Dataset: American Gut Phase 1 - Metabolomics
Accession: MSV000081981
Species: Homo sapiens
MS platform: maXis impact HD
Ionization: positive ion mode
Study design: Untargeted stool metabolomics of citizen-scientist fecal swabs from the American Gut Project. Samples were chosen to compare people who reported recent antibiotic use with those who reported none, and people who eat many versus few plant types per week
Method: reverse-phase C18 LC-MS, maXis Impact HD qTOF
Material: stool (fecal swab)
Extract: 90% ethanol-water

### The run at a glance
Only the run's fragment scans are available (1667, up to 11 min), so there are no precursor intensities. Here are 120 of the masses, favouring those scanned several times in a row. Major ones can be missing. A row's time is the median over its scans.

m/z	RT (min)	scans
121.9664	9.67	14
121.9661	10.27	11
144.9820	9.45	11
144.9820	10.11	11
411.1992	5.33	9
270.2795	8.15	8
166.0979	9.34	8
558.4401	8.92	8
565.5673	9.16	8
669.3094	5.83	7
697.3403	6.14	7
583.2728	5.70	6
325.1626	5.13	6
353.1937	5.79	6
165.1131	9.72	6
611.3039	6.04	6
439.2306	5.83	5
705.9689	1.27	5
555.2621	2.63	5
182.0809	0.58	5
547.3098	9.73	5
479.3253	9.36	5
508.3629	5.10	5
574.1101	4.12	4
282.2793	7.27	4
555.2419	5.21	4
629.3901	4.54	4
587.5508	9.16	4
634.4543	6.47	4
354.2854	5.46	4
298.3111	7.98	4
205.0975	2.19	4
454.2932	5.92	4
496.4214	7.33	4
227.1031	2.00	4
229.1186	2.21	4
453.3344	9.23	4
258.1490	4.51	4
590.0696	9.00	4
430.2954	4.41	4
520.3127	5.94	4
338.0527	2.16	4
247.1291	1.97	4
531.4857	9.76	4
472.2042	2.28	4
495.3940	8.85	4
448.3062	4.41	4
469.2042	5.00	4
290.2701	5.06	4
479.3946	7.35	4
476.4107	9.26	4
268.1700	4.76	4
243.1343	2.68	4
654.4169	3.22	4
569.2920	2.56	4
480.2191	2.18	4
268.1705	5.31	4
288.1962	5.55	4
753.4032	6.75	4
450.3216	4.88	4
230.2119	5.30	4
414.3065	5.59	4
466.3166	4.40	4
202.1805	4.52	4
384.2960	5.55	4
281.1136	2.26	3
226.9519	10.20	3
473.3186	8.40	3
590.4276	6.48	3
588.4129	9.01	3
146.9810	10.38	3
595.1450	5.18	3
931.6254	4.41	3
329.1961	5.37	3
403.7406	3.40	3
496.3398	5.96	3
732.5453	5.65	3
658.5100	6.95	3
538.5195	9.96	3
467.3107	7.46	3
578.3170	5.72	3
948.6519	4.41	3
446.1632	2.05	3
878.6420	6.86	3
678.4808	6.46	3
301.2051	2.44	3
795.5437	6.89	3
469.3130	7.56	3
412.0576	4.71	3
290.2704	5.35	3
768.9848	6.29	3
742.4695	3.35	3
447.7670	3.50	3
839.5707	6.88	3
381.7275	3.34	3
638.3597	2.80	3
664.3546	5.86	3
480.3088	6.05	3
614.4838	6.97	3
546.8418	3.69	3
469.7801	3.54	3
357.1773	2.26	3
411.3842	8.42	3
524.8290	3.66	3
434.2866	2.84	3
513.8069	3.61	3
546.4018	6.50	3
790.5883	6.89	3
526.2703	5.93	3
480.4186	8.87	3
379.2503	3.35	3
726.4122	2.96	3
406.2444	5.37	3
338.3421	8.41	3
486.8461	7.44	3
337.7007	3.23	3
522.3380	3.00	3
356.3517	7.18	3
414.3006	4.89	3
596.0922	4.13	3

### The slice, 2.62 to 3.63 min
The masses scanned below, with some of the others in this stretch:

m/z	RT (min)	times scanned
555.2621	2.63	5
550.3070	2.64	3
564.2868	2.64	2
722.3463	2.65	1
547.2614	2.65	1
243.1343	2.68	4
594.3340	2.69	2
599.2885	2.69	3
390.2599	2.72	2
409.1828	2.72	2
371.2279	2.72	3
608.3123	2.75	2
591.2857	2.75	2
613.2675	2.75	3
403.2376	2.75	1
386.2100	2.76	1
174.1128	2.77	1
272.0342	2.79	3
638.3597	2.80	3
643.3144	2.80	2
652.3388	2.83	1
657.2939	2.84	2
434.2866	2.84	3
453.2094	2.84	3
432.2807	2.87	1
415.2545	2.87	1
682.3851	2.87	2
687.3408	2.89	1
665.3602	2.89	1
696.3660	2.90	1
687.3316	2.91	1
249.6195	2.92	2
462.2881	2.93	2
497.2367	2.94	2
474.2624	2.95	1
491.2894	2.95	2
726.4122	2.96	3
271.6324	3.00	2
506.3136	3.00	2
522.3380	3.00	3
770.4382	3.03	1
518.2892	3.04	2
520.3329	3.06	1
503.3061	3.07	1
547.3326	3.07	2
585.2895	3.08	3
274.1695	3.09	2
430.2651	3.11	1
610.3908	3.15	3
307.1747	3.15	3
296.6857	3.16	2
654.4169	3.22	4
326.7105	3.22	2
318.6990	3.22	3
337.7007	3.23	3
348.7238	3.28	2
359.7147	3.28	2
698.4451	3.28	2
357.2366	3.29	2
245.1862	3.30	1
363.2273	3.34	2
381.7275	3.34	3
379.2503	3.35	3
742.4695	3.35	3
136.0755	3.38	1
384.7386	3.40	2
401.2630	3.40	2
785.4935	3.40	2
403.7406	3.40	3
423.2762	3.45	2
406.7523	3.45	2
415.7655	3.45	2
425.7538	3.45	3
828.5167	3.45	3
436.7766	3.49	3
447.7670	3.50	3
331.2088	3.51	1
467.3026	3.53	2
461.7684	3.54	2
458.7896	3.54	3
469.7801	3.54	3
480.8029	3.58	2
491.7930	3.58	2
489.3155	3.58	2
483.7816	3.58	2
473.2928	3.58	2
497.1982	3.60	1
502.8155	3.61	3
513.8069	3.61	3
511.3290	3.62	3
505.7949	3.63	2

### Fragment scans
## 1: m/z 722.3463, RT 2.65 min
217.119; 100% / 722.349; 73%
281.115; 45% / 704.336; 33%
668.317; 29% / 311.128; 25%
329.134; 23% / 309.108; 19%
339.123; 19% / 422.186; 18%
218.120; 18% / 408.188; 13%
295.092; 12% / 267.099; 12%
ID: Best formula C40H44FN7O5 as [M+H]+; not identified further.
Fragment ions: 722.349 C40H45FN7O5+ (precursor) | 704.336 C40H43FN7O4+ | 668.317 C40H39FN7O2+

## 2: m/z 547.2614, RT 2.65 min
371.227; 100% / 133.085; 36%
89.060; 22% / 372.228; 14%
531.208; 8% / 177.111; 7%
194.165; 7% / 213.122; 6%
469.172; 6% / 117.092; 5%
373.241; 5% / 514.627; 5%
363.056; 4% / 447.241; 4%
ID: Mass differences fit C6H8O6 to 371.227. Low-mass fragments fit 89.060 C4H9O2+. Possible markers: 89.060 (polyethylene glycol unit).

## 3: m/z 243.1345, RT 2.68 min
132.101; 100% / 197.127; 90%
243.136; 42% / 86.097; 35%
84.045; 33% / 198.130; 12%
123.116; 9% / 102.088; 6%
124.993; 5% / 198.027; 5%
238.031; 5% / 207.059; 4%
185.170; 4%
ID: Composition C11H19N2O4+; not identified further. Estimated probability 1.00. Class: Carboxylic acids and derivatives.
Fragment ions: 243.136 C11H19N2O4+ (precursor) | 197.127 C10H17N2O2+ | 132.101 C6H14NO2+ | 123.116 C9H15+ | 86.097 C5H12N+ | 84.045 C4H6NO+
Candidates, with the chance of each: Pyroglutamylleucine, CC(C)CC(NC(=O)C1CCC(=O)N1)C(=O)O as [M+H]+ 0.22 | CC(C)CC1NC(=O)C(CCC(=O)O)NC1=O as [M+H]+ 0.11 | Glu-Leu, CC(C)CC(NC(=O)C(N)CCC(=O)O)C(=O)O as [M+H-H2O]+ 0.06 | PyroglutamylIsoleucine, CCC(C)C(NC(=O)C1CCC(=O)N1)C(=O)O as [M+H]+ 0.04 | none of these 0.57

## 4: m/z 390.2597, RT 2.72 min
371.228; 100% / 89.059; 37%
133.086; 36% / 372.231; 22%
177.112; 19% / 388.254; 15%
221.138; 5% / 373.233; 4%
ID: Low-mass fragments fit 89.059 C4H9O2+. Possible markers: 89.059 (polyethylene glycol unit).

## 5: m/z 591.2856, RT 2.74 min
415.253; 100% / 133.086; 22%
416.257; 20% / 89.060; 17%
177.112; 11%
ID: Likely formula C24H46O16 ([M+H]+, ion C24H47O16+). Estimated probability 0.90.
Fragment ions: 415.253 C18H39O10+ | 89.060 C4H9O2+
Candidates for C24H46O16 [M+H]+, with the chance of each: O=C(O)C1OC(OCCOCCOCCOCCOCCOCCOCCOCCOCCO)C(O)C(O)C1O (in silico) 0.20 | none of these 0.80

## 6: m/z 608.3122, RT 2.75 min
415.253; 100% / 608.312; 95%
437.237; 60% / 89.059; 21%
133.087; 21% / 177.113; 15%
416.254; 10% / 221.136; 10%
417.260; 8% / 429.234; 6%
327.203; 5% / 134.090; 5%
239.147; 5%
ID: Comes out with scan 5, and together they fit one molecule, C24H46O16, as [M+H]+ there and [M+NH4]+ here. That would make the ion C24H50NO16+.
Fragment ions: 608.312 C24H50NO16+ (precursor) | 429.234 C18H37O11+ | 415.253 C18H39O10+ | 239.147 C10H23O6+ | 89.059 C4H9O2+

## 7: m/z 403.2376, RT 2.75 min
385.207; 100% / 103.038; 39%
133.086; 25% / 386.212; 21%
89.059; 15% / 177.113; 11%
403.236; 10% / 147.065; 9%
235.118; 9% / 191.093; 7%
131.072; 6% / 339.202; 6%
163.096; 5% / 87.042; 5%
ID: Likely magnesium adduct ion: MgC14H36N4O6Na+. Estimated probability 0.73.

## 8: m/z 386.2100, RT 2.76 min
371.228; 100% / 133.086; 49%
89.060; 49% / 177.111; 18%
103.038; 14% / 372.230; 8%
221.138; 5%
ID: Low-mass fragments fit 103.038 C4H7O3+, 89.060 C4H9O2+. Possible markers: 89.060 (polyethylene glycol unit).

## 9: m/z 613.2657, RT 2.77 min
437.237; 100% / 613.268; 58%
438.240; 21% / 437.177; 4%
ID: Appears at about the same time as scan 5, and the two masses fit one molecule, C24H46O16, as [M+H]+ there and [M+Na]+ here. That would make the ion C24H46NaO16+.

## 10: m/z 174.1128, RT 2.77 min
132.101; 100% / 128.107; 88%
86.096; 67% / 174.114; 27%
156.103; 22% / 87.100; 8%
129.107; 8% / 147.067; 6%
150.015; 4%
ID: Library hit: N-acetyl-l-leucine; C8H15NO3; [M+H]+; CC(=O)NC(CC(C)C)C(=O)O. Isomers are not excluded. Compound class: Carboxylic acids and derivatives.
Fragment ions: 132.101 C6H14NO2+ | 128.107 C7H14NO+ | 86.096 C5H12N+

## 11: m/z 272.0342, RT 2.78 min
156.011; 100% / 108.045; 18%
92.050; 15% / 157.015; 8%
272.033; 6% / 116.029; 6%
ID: Tentatively sulfamethizole, Cc1nnc(NS(=O)(=O)c2ccc(N)cc2)s1 (C9H10N4O2S2, [M+H]+). What was isolated is the M+1 isotope of that ion. Estimated probability 0.69.

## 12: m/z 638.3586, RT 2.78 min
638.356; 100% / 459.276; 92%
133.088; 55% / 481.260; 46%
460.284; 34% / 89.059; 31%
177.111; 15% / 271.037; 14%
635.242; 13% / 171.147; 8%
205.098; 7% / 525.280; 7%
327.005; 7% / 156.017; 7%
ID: Composition C26H56NO16+; not identified further. Estimated probability 0.95. Class: Organooxygen compounds. A better scan would help confirm this.
Fragment ions: 638.356 C26H56NO16+ (precursor) | 459.276 C20H43O11+ | 89.059 C4H9O2+

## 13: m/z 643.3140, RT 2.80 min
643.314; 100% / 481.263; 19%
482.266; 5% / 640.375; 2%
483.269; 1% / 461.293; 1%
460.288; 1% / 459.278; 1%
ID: Ion formula probably C26H52NaO16+. Estimated probability 0.71.
Fragment ions: 643.314 C26H52NaO16+ (precursor) | 459.278 C20H43O11+
Candidates for C26H52O16 [M+Na]+, with the chance of each: OCCOCCOCCOCCOCCOCCOCCOCCOCCOCCOC1OC(CO)C(O)C(O)C1O (in silico) 0.16 | OCCOCCOCCOCCOCCOCCOCCOCCOCCOCCOCC1OC(O)C(O)C(O)C1O 0.03 | none of these 0.81

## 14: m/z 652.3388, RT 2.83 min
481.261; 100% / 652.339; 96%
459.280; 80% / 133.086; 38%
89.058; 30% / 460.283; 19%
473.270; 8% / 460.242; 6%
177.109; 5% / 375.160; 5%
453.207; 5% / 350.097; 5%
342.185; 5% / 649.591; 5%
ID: Ion formula probably C26H54NO17+. This ion alone may not settle the call.

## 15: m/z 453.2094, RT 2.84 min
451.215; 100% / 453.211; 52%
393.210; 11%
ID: Composition C18H38KO10+; not identified further. This ion alone may not settle the call. Much of the strong signal is not assigned to this ion.

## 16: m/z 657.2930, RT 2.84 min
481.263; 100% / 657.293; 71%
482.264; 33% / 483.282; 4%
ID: Likely formula C26H50O17 ([M+Na]+, ion C26H50NaO17+). A better scan would help confirm this. Estimated probability 0.78.
Candidates for C26H50O17 [M+Na]+, with the chance of each: O=C(O)C1OC(OCCOCCOCCOCCOCCOCCOCCOCCOCCOCCO)C(O)C(O)C1O (in silico) 0.11 | none of these 0.89

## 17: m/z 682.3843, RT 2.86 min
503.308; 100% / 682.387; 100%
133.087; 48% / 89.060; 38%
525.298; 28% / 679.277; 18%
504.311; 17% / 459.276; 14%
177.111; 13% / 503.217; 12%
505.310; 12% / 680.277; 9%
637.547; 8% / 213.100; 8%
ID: Composition C28H60NO17+; not identified further. Estimated probability 0.93. Class: Organooxygen compounds. A better scan would help confirm this.
Fragment ions: 682.387 C28H60NO17+ (precursor) | 89.060 C4H9O2+

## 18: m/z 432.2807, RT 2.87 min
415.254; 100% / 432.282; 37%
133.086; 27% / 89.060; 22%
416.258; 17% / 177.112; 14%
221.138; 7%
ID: [M+NH4]+ of C18H38O10, probably Nonaethylene glycol, OCCOCCOCCOCCOCCOCCOCCOCCOCCO. Estimated probability 0.87. Class: Organooxygen compounds.
Fragment ions: 432.282 C18H42NO10+ (precursor) | 415.254 C18H39O10+ | 221.138 C10H21O5+ (*CCOCCOCCOCCOCCO) | 89.060 C4H9O2+ (*CCOCCO)
Candidates for C18H38O10 [M+NH4]+, with the chance of each: Nonaethylene glycol, OCCOCCOCCOCCOCCOCCOCCOCCOCCO 0.87 | none of these 0.13

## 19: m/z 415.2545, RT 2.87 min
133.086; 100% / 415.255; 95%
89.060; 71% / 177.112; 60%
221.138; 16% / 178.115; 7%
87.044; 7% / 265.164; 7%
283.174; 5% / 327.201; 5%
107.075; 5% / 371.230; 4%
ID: Comes out with scan 18, and the two masses fit one molecule, C18H38O10, as [M+NH4]+ there and [M+H]+ here. Level 2: Nonaethylene glycol | C18H38O10 | [M+H]+ | OCCOCCOCCOCCOCCOCCOCCOCCOCCO. Compound class: Organic oxygen compounds > Organooxygen compounds.
Fragment ions: 415.255 C18H39O10+ (precursor) | 327.201 C14H31O8+ (*OCCOCCOCCOCCOCCOCCOCCO) | 283.174 C12H27O7+ (*OCCOCCOCCOCCOCCOCCO) | 265.164 C12H25O6+ (*CCOCCOCCOCCOCCOCCO) | 221.138 C10H21O5+ (*CCOCCOCCOCCOCCO) | 89.060 C4H9O2+ (*CCOCCO) | 87.044 C4H7O2+

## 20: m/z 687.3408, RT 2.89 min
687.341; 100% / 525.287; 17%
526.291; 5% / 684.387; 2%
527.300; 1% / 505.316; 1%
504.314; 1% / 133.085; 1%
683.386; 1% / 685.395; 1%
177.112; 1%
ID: Likely formula C28H56O17 ([M+Na]+, ion C28H56NaO17+). Estimated probability 0.88. Class: Organooxygen compounds. This ion alone may not settle the call.
Fragment ions: 687.341 C28H56NaO17+ (precursor) | 525.287 C22H46NaO12+

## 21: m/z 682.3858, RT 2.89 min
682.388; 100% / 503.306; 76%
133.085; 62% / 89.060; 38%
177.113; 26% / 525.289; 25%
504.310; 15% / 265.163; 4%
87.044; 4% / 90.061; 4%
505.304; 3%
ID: Appears at about the same time as scan 20, and the two masses fit one molecule, C28H56O17, as [M+Na]+ there and [M+NH4]+ here. The ion is then C28H60NO17+.
Fragment ions: 682.388 C28H60NO17+ (precursor) | 503.306 C22H47O12+ | 265.163 C12H25O6+ | 89.060 C4H9O2+ | 87.044 C4H7O2+
Candidates for C28H56O17 [M+NH4]+, with the chance of each: OCCOCCOCCOCCOCCOCCOCCOCCOCCOCCOCCOC1OC(CO)C(O)C(O)C1O (in silico) 0.22 | none of these 0.78

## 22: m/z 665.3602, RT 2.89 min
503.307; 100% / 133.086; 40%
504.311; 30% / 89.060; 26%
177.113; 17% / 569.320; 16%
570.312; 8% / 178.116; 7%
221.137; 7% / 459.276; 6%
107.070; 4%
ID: Appears at about the same time as scan 20, and the two masses fit one molecule, C28H56O17, as [M+Na]+ there and [M+H]+ here. That would make the ion C28H57O17+.
Fragment ions: 503.307 C22H47O12+ | 459.276 C20H43O11+ | 221.137 C10H21O5+ | 107.070 C4H11O3+ | 89.060 C4H9O2+

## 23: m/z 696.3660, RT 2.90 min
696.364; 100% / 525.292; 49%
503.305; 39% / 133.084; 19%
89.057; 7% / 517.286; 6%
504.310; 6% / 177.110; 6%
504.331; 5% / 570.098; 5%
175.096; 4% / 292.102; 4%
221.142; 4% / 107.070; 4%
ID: Low-mass fragments fit 107.070 C4H11O3+.

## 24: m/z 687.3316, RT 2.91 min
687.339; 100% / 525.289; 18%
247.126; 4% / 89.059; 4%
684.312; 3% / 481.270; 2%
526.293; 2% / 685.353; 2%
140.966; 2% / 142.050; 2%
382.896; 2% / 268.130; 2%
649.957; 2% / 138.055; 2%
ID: Low-mass fragments fit 142.050 C6H8NO3+, 138.055 C7H8NO2+, 89.059 C4H9O2+. Possible markers: 89.059 (polyethylene glycol unit).

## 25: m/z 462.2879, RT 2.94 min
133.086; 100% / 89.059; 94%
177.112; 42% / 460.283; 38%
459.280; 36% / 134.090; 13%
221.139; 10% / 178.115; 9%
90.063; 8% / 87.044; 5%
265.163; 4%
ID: Ion formula probably C19H44NO11+. A better scan would help confirm this. Estimated probability 0.52.
Fragment ions: 221.139 C10H21O5+ | 89.059 C4H9O2+ | 87.044 C4H7O2+
Candidates for C19H40O11 [M+NH4]+, with the chance of each: OCCOCCOCCOCCOCCOCCOCCOCCOCCOCO 0.13 | none of these 0.87

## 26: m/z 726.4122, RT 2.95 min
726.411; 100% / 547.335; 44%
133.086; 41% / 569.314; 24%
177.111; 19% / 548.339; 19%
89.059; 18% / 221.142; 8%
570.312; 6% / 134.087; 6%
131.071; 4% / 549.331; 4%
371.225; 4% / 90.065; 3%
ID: Composition C30H64NO18+; not identified further. Estimated probability 0.93.
Fragment ions: 726.411 C30H64NO18+ (precursor) | 547.335 C27H49NO10+• | 371.225 C16H35O9+ | 221.142 C13H19NO2+• | 131.071 C6H11O3+ | 89.059 C4H9O2+

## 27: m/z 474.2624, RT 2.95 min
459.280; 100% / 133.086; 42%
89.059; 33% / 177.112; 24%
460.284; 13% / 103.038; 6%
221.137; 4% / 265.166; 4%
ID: Low-mass fragments fit 103.038 C4H7O3+, 89.059 C4H9O2+. Possible markers: 89.059 (polyethylene glycol unit).

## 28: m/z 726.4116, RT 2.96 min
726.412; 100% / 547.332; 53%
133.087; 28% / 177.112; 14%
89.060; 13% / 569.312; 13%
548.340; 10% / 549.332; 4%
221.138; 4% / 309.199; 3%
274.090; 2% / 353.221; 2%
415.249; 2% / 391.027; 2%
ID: Likely formula C30H60O18 ([M+NH4]+, ion C30H64NO18+). Estimated probability 0.86. Class: Organooxygen compounds.
Fragment ions: 726.412 C30H64NO18+ (precursor) | 548.340 C27H50NO10+ | 547.332 C24H51O13+ | 274.090 C11H16NO7+ | 221.138 C10H21O5+ | 89.060 C4H9O2+
Candidates for C30H60O18 [M+NH4]+, with the chance of each: OCCOCCOCCOCCOCCOCCOCCOCCOCCOCCOCCOCCOC1OC(CO)C(O)C(O)C1O (in silico) 0.22 | none of these 0.78

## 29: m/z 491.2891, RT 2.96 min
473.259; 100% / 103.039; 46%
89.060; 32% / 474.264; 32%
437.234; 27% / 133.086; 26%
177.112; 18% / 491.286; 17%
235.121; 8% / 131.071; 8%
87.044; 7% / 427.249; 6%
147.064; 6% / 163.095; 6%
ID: Ion formula probably C28H44O5P+. The call may need more than this one scan.

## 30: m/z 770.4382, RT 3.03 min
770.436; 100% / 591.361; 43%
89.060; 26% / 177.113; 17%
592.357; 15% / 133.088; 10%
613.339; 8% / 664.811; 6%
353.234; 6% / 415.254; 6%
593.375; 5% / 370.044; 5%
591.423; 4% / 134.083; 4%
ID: Low-mass fragments fit 89.060 C4H9O2+. Possible markers: 89.060 (polyethylene glycol unit).

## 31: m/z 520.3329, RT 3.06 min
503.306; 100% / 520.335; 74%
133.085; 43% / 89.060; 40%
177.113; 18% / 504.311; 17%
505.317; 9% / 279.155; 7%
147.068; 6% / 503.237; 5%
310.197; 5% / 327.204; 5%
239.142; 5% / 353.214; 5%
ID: [M+NH4]+ of C22H46O12, probably undecaethylene glycol, OCCOCCOCCOCCOCCOCCOCCOCCOCCOCCOCCO. Estimated probability 0.81. Class: Organooxygen compounds.
Fragment ions: 520.335 C22H50NO12+ (precursor) | 503.306 C22H47O12+ | 239.142 C17H19O+ | 89.060 C4H9O2+ (*CCOCCO)
Candidates for C22H46O12 [M+NH4]+, with the chance of each: undecaethylene glycol, OCCOCCOCCOCCOCCOCCOCCOCCOCCOCCOCCO 0.81 | none of these 0.19

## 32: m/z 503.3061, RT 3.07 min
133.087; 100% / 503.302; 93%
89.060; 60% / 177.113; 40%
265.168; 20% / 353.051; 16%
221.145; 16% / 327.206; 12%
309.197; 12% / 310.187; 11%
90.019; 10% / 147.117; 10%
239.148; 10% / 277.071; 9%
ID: Comes out with scan 31, and the two masses fit one molecule, C22H46O12, as [M+NH4]+ there and [M+H]+ here. That would make the ion C22H47O12+.

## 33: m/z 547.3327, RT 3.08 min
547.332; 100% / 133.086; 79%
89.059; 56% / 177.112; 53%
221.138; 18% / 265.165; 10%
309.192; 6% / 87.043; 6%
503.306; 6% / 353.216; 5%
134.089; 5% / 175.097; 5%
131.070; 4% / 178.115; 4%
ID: Composition C24H51O13+; not identified further. Estimated probability 0.99.
Fragment ions: 547.332 C24H51O13+ (precursor) | 503.306 C22H47O12+ | 353.216 C16H33O8+ | 309.192 C14H29O7+ | 265.165 C12H25O6+ | 221.138 C10H21O5+ | 175.097 C8H15O4+ | 131.070 C6H11O3+ | 89.059 C4H9O2+ | 87.043 C4H7O2+

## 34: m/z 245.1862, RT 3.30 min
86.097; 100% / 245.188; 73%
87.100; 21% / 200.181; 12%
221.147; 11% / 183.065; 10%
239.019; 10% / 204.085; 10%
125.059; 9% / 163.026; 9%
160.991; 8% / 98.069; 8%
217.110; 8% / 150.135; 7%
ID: Low-mass fragments fit 86.097 C5H12N+. Possible markers: 86.097 (leucine or isoleucine immonium). Candidate ion formulas, none certain: C12H25N2O3+ 0.09.

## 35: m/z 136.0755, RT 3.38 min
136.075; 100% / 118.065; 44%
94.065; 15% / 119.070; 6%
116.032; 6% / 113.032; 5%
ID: Composition C8H10NO+; not identified further. Estimated probability 1.00.
Fragment ions: 136.075 C8H10NO+ (precursor) | 118.065 C8H8N+ | 94.065 C6H8N+

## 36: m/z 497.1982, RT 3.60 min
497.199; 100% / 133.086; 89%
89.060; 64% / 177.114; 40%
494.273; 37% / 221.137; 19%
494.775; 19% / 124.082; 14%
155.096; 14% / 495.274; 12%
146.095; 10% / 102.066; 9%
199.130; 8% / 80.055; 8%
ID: Low-mass fragments fit 146.095 C10H12N+, 89.060 C4H9O2+. Possible markers: 89.060 (polyethylene glycol unit).

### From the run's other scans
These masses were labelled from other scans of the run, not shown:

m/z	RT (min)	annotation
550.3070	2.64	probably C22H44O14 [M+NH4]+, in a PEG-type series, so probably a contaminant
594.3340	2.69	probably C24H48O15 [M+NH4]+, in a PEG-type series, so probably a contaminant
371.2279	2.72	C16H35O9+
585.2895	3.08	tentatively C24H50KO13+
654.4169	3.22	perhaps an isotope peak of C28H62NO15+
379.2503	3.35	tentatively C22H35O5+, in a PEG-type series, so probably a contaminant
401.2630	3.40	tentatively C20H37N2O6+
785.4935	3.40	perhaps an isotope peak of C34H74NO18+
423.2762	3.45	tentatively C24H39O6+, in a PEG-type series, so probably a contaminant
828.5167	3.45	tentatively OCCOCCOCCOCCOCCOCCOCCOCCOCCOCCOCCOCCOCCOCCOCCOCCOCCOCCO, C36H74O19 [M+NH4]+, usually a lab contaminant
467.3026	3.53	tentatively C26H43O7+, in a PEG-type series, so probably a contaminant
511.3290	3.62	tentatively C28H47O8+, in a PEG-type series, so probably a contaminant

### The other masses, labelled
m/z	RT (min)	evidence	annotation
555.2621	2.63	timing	probably [M+Na]+ of the molecule that gives 550.3070 (C22H44O14), in a PEG-type series, so probably a contaminant
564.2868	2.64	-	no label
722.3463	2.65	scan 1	probably C40H44FN7O5 [M+H]+
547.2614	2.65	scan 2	no label
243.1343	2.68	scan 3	C11H19N2O4+
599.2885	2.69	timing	probably [M+Na]+ of the molecule that gives 594.3340 (C24H48O15), in a PEG-type series, so probably a contaminant
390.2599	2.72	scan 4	no label
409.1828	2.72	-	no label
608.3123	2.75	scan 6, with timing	probably [M+NH4]+ of the molecule that gives 591.2857 (C24H46O16)
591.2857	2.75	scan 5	probably C24H46O16 [M+H]+
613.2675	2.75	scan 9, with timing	probably [M+Na]+ of the molecule that gives 591.2857 (C24H46O16)
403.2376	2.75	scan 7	probably a magnesium adduct ion
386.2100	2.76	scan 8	no label
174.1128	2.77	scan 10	putatively N-acetyl-l-leucine or an isomer, C8H15NO3 [M+H]+
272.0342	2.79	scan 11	perhaps an isotope peak of C9H11N4O2S2+
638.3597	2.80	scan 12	probably C26H56NO16+, in a PEG-type series, so probably a contaminant
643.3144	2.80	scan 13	tentatively C26H52NaO16+, in a PEG-type series, so probably a contaminant
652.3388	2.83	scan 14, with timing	probably [M+NH4]+ of the molecule that gives 657.2939 (C26H50O17)
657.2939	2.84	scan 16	probably C26H50O17 [M+Na]+
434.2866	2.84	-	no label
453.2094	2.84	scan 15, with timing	probably [M+K]+ of the molecule that gives 415.2545 (putatively Nonaethylene glycol), usually a lab contaminant
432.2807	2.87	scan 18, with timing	probably [M+NH4]+ of the molecule that gives 415.2545 (putatively Nonaethylene glycol), usually a lab contaminant
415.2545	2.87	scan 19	putatively Nonaethylene glycol, C18H38O10 [M+H]+, usually a lab contaminant
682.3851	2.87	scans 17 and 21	probably C28H56O17 [M+NH4]+, in a PEG-type series, so probably a contaminant
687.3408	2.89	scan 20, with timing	probably [M+Na]+ of the molecule that gives 682.3851 (C28H56O17), in a PEG-type series, so probably a contaminant
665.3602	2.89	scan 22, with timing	probably [M+H]+ of the molecule that gives 682.3851 (C28H56O17), in a PEG-type series, so probably a contaminant
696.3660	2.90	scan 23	no label
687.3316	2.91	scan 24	no label
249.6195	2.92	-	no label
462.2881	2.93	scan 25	tentatively C19H44NO11+
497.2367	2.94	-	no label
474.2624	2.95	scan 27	no label
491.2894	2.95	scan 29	tentatively C28H44O5P+
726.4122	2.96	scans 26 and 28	probably C30H60O18 [M+NH4]+, in a PEG-type series, so probably a contaminant
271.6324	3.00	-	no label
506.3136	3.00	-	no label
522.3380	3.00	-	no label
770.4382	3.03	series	likely a PEG-type polymer or detergent, in a series with steps of C2H4O
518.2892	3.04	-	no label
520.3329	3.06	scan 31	likely undecaethylene glycol, C22H46O12 [M+NH4]+, usually a lab contaminant
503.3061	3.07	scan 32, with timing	probably [M+H]+ of the molecule that gives 520.3329 (likely undecaethylene glycol), usually a lab contaminant
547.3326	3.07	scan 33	C24H51O13+
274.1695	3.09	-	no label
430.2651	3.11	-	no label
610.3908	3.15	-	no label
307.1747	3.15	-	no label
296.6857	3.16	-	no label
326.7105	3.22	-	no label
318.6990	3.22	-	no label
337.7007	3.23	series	likely a PEG-type polymer or detergent, in a series with steps of C2H4O
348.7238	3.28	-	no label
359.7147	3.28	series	likely a PEG-type polymer or detergent, in a series with steps of C2H4O
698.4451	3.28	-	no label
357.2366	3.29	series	likely a PEG-type polymer or detergent, in a series with steps of C2H4O
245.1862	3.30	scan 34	no label
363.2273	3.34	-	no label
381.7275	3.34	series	likely a PEG-type polymer or detergent, in a series with steps of C2H4O
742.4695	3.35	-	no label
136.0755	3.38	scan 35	C8H10NO+
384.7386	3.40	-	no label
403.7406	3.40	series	likely a PEG-type polymer or detergent, in a series with steps of C2H4O
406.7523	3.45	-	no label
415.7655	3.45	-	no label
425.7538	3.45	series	likely a PEG-type polymer or detergent, in a series with steps of C2H4O
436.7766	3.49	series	likely a PEG-type polymer or detergent, in a series with steps of C2H4O
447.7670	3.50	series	likely a PEG-type polymer or detergent, in a series with steps of C2H4O
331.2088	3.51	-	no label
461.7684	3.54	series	likely a PEG-type polymer or detergent, in a series with steps of C2H4O
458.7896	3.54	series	likely a PEG-type polymer or detergent, in a series with steps of C2H4O
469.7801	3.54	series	likely a PEG-type polymer or detergent, in a series with steps of C2H4O
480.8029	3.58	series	likely a PEG-type polymer or detergent, in a series with steps of C2H4O
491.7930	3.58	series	likely a PEG-type polymer or detergent, in a series with steps of C2H4O
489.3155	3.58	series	likely a PEG-type polymer or detergent, in a series with steps of C2H4O
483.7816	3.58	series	likely a PEG-type polymer or detergent, in a series with steps of C2H4O
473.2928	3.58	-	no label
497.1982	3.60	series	likely a PEG-type polymer or detergent, in a series with steps of C2H4O
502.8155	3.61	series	likely a PEG-type polymer or detergent, in a series with steps of C2H4O
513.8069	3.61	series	likely a PEG-type polymer or detergent, in a series with steps of C2H4O
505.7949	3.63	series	likely a PEG-type polymer or detergent, in a series with steps of C2H4O

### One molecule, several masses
- At 2.64 min, 2 masses probably come from one molecule, C22H44O14, in a PEG-type series, so probably a contaminant: 550.3070 [M+NH4]+ and 555.2621 [M+Na]+.
- At 2.69 min, 2 masses probably come from one molecule, C24H48O15, in a PEG-type series, so probably a contaminant: 594.3340 [M+NH4]+ and 599.2885 [M+Na]+.
- At 2.75 min, 3 masses probably come from one molecule, C24H46O16: 591.2857 [M+H]+, 613.2675 [M+Na]+ and 608.3123 [M+NH4]+.
- At 2.84 min, 2 masses probably come from one molecule, C26H50O17: 657.2939 [M+Na]+ and 652.3388 [M+NH4]+.
- At 2.87 min, 3 masses probably come from one molecule, putatively Nonaethylene glycol (C18H38O10), usually a lab contaminant: 415.2545 [M+H]+, 432.2807 [M+NH4]+ and 453.2094 [M+K]+.
- At 2.87 min, 3 masses probably come from one molecule, C28H56O17, in a PEG-type series, so probably a contaminant: 682.3851 [M+NH4]+, 665.3602 [M+H]+ and 687.3408 [M+Na]+.
- At 3.06 min, 2 masses probably come from one molecule, likely undecaethylene glycol (C22H46O12), usually a lab contaminant: 520.3329 [M+NH4]+ and 503.3061 [M+H]+.